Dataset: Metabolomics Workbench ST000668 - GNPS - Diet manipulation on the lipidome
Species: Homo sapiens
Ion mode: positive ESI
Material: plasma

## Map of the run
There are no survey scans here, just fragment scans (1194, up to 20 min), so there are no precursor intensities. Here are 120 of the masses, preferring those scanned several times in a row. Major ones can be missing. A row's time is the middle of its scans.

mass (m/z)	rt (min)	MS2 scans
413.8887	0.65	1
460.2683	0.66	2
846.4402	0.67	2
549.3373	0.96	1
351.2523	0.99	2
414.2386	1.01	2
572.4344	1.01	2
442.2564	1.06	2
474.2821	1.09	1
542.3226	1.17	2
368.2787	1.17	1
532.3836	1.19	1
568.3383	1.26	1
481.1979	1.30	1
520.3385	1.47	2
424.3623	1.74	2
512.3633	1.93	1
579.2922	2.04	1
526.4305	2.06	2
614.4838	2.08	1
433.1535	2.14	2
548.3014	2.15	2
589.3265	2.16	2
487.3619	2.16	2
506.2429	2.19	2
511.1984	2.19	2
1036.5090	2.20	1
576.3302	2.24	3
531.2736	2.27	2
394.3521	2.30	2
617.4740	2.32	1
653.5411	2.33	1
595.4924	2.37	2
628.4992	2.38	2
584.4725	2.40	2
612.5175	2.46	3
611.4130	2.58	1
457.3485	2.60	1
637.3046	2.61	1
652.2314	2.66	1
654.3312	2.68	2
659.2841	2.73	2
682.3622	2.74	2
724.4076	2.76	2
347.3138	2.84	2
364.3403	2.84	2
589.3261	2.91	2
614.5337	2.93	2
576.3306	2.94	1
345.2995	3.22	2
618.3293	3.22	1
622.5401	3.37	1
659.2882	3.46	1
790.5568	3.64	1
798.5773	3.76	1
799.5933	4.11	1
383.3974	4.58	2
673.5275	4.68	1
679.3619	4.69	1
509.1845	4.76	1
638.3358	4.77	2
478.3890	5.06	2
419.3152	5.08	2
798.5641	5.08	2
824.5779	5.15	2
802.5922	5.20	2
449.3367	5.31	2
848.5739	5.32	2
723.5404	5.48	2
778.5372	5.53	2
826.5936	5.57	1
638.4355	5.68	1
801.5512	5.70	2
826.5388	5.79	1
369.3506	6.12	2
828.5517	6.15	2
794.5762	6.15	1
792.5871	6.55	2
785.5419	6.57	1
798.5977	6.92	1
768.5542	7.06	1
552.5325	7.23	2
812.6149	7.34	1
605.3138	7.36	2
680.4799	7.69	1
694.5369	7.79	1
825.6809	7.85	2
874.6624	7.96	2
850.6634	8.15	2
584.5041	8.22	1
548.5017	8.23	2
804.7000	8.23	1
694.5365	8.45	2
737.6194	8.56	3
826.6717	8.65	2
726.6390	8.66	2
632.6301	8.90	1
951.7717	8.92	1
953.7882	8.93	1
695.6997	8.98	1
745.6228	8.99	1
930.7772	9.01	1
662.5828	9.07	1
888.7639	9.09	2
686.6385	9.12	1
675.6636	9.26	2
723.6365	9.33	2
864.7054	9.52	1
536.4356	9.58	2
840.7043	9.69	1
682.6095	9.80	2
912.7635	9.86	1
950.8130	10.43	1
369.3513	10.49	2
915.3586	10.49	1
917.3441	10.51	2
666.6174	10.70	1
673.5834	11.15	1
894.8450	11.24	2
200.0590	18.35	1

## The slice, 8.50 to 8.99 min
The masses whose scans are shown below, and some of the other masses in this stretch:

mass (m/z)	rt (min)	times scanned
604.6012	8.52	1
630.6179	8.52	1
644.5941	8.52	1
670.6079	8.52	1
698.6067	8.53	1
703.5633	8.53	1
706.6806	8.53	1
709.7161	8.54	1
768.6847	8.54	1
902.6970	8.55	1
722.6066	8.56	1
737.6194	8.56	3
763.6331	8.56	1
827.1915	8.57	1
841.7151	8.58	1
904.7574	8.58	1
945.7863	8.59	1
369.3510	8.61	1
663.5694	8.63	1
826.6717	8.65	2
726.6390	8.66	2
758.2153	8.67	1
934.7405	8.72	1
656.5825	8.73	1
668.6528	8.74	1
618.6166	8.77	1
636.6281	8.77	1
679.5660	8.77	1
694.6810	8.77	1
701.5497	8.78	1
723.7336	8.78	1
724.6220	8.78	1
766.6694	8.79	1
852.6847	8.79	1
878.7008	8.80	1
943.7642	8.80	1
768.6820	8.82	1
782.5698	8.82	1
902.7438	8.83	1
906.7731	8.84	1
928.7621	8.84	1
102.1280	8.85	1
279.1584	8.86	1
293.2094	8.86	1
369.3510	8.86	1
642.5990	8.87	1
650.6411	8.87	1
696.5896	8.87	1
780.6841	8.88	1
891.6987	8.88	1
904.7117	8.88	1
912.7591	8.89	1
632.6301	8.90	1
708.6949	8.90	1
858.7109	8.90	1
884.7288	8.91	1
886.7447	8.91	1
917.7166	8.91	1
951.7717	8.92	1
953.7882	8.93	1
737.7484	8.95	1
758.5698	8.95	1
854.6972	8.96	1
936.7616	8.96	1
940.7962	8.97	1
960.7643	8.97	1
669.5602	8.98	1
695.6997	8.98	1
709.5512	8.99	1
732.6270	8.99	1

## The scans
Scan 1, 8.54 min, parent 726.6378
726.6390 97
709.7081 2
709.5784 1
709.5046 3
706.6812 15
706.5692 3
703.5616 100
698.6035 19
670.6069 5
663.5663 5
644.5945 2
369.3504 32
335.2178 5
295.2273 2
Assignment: Tentative composition C47H84NO4+. A better scan would help confirm this.

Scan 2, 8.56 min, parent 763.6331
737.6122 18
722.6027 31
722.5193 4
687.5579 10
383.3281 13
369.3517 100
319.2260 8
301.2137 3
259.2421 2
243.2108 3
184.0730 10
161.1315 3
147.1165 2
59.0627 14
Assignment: Tentative composition C49H83N2O4+. Another ion of the same compound would help confirm this.

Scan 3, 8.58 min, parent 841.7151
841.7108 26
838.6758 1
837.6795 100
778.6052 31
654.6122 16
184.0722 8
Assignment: Tentative composition C49H98N2O6P+. Much of the strong signal is not assigned to this ion.

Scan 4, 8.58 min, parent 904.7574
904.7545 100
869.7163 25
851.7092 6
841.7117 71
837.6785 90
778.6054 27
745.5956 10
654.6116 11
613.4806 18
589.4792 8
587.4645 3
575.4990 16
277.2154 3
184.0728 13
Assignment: The ion is C55H102NO8+. Likely class: Glycerolipids.

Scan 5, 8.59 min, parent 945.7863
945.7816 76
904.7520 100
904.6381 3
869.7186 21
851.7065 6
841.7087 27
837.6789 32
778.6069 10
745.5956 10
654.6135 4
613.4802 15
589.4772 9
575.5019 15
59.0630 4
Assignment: Tentative composition C57H105N2O8+. Another ion of the same compound would help confirm this.

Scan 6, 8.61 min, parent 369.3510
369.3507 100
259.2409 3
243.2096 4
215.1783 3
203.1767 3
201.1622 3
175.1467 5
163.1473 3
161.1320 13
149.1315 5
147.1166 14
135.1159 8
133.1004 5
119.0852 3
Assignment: The ion is C27H45+. Likely class: Steroids and steroid derivatives.

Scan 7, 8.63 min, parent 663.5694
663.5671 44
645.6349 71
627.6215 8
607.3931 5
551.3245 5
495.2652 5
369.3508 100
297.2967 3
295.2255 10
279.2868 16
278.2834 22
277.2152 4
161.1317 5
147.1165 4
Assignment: Ion C45H75O3+, likely [M+H]+ of C45H74O3; structure open. Likely class: Steroids and steroid derivatives.

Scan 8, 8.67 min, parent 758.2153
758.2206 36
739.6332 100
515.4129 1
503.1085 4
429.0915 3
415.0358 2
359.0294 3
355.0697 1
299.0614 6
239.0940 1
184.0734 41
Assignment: Reads as siloxane background ion. A better scan would help confirm this.

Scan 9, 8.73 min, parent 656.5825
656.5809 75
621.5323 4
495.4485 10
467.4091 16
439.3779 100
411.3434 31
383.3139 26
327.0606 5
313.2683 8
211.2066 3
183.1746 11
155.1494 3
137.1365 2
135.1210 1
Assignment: [M+NH4]+ of TG 36:0, C39H74O6 (rule-based lipid annotation). Sum composition; the individual chains are not resolved.

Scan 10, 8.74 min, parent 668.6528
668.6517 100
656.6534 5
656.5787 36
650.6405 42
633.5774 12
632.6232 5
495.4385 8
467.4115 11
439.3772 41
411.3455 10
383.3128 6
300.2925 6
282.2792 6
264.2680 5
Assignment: Ion C42H86NO4+, likely [M+H]+ of C42H85NO4; structure open.

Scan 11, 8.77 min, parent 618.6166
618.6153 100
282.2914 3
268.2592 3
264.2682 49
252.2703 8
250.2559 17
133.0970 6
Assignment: Tentative composition C41H80NO2+. Likely class: Sphingolipids. A better scan would help confirm this.

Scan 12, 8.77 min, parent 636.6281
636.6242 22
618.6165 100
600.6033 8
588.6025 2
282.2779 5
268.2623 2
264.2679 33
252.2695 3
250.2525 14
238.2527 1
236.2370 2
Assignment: Lipid: Cer 41:1;O2 (C41H81NO3, [M+H]+). Sum composition; the individual chains are not resolved.

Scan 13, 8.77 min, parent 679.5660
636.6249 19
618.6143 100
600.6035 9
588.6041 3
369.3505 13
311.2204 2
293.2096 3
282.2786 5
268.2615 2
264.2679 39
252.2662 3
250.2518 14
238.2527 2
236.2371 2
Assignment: The ion is C45H75O4+. A better scan would help confirm this. Much of the strong signal is not assigned to this ion.

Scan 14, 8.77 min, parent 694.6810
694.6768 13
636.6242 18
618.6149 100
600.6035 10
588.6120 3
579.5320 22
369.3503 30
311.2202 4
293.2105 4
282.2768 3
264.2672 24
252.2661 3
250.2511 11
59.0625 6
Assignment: Reads as inorganic or metal-containing ion. A better scan would help confirm this.

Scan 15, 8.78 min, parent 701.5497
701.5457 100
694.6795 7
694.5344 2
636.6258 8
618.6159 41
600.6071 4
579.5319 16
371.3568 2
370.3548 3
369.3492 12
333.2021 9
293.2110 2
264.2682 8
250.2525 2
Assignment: Tentative composition C45H74NaO4+. Another ion of the same compound would help confirm this.

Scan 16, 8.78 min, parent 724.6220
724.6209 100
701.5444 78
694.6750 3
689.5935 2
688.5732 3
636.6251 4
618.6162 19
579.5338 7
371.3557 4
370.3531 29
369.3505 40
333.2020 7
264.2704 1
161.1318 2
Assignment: Tentative composition C47H82NO4+.

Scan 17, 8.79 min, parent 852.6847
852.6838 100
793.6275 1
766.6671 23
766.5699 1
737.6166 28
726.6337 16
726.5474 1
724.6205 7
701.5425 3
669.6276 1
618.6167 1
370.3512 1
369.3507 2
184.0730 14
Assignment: ether phosphatidylcholine; PC O-42:4; C50H94NO7P; [M+H]+.

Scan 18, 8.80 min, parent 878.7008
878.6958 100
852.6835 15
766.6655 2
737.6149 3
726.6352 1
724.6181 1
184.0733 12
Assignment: [M+H]+ of PC O-44:5, C52H96NO7P (rule-based lipid annotation). Sum composition; the individual chains are not resolved.

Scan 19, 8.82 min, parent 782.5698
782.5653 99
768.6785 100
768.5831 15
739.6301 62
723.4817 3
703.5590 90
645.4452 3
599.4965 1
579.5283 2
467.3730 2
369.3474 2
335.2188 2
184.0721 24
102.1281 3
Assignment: Tentative composition C44H81NO8P+.

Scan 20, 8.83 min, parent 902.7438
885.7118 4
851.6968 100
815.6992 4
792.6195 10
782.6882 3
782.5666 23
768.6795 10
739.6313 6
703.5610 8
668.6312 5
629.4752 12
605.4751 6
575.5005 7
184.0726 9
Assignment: The ion is C55H100NO8+. Likely class: Glycerolipids. A better scan would help confirm this.

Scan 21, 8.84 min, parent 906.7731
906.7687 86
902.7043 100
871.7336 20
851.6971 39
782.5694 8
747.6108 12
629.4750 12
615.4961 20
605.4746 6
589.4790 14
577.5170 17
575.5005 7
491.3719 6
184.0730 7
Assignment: The ion is C55H104NO8+. A better scan would help confirm this. Much of the strong signal is not assigned to this ion.

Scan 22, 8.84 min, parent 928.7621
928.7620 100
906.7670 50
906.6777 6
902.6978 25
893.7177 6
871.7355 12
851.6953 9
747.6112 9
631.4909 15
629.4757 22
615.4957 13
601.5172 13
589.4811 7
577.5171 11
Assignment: Tentative composition C57H102NO8+.

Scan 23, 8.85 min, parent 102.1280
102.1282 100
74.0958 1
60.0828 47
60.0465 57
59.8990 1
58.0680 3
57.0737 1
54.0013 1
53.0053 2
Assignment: Tentative composition C6H16N+.

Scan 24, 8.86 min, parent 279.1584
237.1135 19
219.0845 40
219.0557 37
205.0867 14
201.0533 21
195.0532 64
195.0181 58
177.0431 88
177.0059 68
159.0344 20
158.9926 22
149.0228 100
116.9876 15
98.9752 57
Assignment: Ion C16H23O4+, likely [M+H]+ of C16H22O4; structure open. Much of the strong signal is not assigned to this ion.

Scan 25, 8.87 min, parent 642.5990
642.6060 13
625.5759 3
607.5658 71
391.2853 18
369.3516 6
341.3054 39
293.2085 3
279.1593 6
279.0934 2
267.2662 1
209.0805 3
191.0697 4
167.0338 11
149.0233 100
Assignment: [M+NH4]+ of DG 18:0_18:0, C39H76O5 (rule-based lipid annotation). Branching and the place of the chain on the backbone are not determined.

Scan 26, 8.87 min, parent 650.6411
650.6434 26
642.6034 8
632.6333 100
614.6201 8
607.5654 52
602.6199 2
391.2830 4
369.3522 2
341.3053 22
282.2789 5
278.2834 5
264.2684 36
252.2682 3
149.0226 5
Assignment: Level 3: Cer 18:1;O2/24:0 | C42H83NO3 | [M+H]+.

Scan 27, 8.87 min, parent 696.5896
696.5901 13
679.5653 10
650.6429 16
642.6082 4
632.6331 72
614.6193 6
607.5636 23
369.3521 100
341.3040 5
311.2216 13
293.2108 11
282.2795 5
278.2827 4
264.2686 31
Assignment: Tentative composition C45H78NO4+. A better scan would help confirm this.

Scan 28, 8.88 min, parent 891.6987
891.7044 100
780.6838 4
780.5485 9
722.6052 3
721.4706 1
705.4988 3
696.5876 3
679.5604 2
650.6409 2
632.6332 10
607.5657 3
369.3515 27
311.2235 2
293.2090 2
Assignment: Tentative composition C55H96NaO7+.

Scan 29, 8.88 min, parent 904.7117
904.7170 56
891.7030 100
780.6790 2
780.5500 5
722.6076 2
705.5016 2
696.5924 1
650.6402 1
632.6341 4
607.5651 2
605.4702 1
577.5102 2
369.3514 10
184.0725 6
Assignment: A weak lead: PC O-46:6, C54H98NO7P, [M+H]+. A better scan would help confirm this.

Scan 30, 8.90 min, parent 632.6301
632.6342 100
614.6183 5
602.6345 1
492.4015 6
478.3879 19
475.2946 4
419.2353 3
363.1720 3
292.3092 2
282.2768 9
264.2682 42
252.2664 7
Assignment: Elutes with scan 26, and together they fit one molecule, C42H83NO3, as [M+H]+ there and [M+H-H2O]+ here. That would make the ion C42H82NO2+.

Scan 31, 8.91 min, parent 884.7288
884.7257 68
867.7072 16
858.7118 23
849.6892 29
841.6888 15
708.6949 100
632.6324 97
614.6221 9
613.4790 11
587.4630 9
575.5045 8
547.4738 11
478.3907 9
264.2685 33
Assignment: Tentative composition C55H98NO7+. A better scan would help confirm this.

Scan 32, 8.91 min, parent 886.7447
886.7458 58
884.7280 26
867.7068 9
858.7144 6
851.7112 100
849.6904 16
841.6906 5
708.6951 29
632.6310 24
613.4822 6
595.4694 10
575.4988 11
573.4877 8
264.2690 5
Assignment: Tentative composition C55H100NO7+. Likely class: Glycerolipids. A better scan would help confirm this.

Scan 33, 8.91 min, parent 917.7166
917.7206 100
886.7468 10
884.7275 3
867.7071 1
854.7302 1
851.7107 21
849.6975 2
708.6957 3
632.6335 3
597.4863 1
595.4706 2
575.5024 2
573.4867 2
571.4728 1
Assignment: Tentative composition C57H98NaO7+.

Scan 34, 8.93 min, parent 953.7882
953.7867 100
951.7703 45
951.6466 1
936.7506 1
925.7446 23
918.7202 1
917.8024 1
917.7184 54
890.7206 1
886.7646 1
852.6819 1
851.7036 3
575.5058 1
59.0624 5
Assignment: Tentative composition C59H105N2O7+. Another ion of the same compound would help confirm this.

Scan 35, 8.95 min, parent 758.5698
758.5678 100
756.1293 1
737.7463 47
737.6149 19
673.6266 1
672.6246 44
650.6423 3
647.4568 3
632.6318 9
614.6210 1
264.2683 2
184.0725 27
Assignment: Fragments are those of a phosphatidylcholine. Mass fits PC 34:2, C42H80NO8P, as [M+H]+.

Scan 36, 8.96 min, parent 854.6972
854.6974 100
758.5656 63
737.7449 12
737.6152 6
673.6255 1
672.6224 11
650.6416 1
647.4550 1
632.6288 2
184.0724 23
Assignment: Tentative composition C50H97NO7P+. A better scan would help confirm this.

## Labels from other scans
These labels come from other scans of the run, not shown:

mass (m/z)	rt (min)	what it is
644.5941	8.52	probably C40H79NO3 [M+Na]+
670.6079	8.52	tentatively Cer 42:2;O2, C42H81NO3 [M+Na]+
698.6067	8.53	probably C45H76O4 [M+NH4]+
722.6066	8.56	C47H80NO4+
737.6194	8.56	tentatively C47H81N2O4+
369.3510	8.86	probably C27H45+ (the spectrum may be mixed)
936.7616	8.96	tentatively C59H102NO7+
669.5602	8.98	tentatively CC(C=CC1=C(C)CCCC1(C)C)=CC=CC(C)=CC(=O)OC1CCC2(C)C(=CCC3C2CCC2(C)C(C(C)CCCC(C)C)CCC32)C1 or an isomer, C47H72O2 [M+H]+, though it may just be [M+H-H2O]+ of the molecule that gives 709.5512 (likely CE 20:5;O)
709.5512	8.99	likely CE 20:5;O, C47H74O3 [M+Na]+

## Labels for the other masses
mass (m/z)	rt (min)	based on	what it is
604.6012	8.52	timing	probably [M+H-H2O]+ of the molecule that gives 644.5941 (C40H79NO3)
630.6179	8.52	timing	probably [M+H-H2O]+ of the molecule that gives 670.6079 (tentatively Cer 42:2;O2)
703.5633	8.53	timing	probably [M+Na]+ of the molecule that gives 698.6067 (C45H76O4)
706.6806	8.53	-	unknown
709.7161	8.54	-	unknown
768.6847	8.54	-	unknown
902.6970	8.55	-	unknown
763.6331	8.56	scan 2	tentatively C49H83N2O4+
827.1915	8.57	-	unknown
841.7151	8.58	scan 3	tentatively C49H98N2O6P+ (the spectrum may be mixed)
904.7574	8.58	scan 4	C55H102NO8+
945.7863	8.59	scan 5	tentatively C57H105N2O8+
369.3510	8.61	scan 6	C27H45+
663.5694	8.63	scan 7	probably C45H74O3 [M+H]+
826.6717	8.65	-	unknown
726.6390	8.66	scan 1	tentatively C47H84NO4+
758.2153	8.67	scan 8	probably a siloxane background ion
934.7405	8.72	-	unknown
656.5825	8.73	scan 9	TG 36:0, C39H74O6 [M+NH4]+
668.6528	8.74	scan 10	probably C42H85NO4 [M+H]+
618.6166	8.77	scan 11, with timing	probably [M+H-H2O]+ of the molecule that gives 636.6281 (Cer 41:1;O2)
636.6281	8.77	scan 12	Cer 41:1;O2, C41H81NO3 [M+H]+
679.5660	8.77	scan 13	probably C45H75O4+ (the spectrum may be mixed)
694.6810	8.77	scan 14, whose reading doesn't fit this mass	unknown
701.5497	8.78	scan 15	tentatively C45H74NaO4+
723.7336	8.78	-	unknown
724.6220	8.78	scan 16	tentatively C47H82NO4+
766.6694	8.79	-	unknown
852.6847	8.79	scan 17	PC O-42:4, C50H94NO7P [M+H]+
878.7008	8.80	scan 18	PC O-44:5, C52H96NO7P [M+H]+
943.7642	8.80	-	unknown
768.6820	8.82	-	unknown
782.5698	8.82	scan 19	tentatively C44H81NO8P+
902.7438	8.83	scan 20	probably C55H100NO8+
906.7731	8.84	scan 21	probably C55H104NO8+ (the spectrum may be mixed)
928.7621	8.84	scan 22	tentatively C57H102NO8+
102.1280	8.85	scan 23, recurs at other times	tentatively C6H16N+ (perhaps background, or a peak's tail)
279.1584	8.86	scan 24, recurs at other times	probably C16H22O4 [M+H]+ (the spectrum may be mixed) (perhaps background, or a peak's tail)
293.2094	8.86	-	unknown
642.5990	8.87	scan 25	DG 18:0_18:0, C39H76O5 [M+NH4]+
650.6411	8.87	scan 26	Cer 18:1;O2/24:0, C42H83NO3 [M+H]+
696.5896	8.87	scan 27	tentatively C45H78NO4+
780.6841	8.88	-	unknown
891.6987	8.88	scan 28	tentatively C55H96NaO7+
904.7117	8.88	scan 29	tentatively PC O-46:6, C54H98NO7P [M+H]+
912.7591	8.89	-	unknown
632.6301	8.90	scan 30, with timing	probably [M+H-H2O]+ of the molecule that gives 650.6411 (Cer 18:1;O2/24:0)
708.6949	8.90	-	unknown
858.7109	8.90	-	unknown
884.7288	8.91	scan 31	tentatively C55H98NO7+
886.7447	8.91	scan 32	tentatively C55H100NO7+
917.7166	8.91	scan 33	tentatively C57H98NaO7+
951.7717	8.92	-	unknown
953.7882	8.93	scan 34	tentatively C59H105N2O7+
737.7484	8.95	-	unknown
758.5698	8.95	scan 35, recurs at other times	PC 34:2, C42H80NO8P [M+H]+ (perhaps background, or a peak's tail)
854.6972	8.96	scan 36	tentatively C50H97NO7P+
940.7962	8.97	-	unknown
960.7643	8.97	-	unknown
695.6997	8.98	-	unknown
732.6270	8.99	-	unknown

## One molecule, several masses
- At 8.52 min, 2 masses probably come from one molecule, C40H79NO3: 644.5941 [M+Na]+ and 604.6012 [M+H-H2O]+.
- At 8.52 min, 2 masses probably come from one molecule, tentatively Cer 42:2;O2 (C42H81NO3): 670.6079 [M+Na]+ and 630.6179 [M+H-H2O]+.
- At 8.53 min, 2 masses probably come from one molecule, C45H76O4: 698.6067 [M+NH4]+ and 703.5633 [M+Na]+.
- At 8.77 min, 2 masses probably come from one molecule, Cer 41:1;O2 (C41H81NO3): 636.6281 [M+H]+ and 618.6166 [M+H-H2O]+.
- At 8.87 min, 2 masses probably come from one molecule, Cer 18:1;O2/24:0 (C42H83NO3): 650.6411 [M+H]+ and 632.6301 [M+H-H2O]+.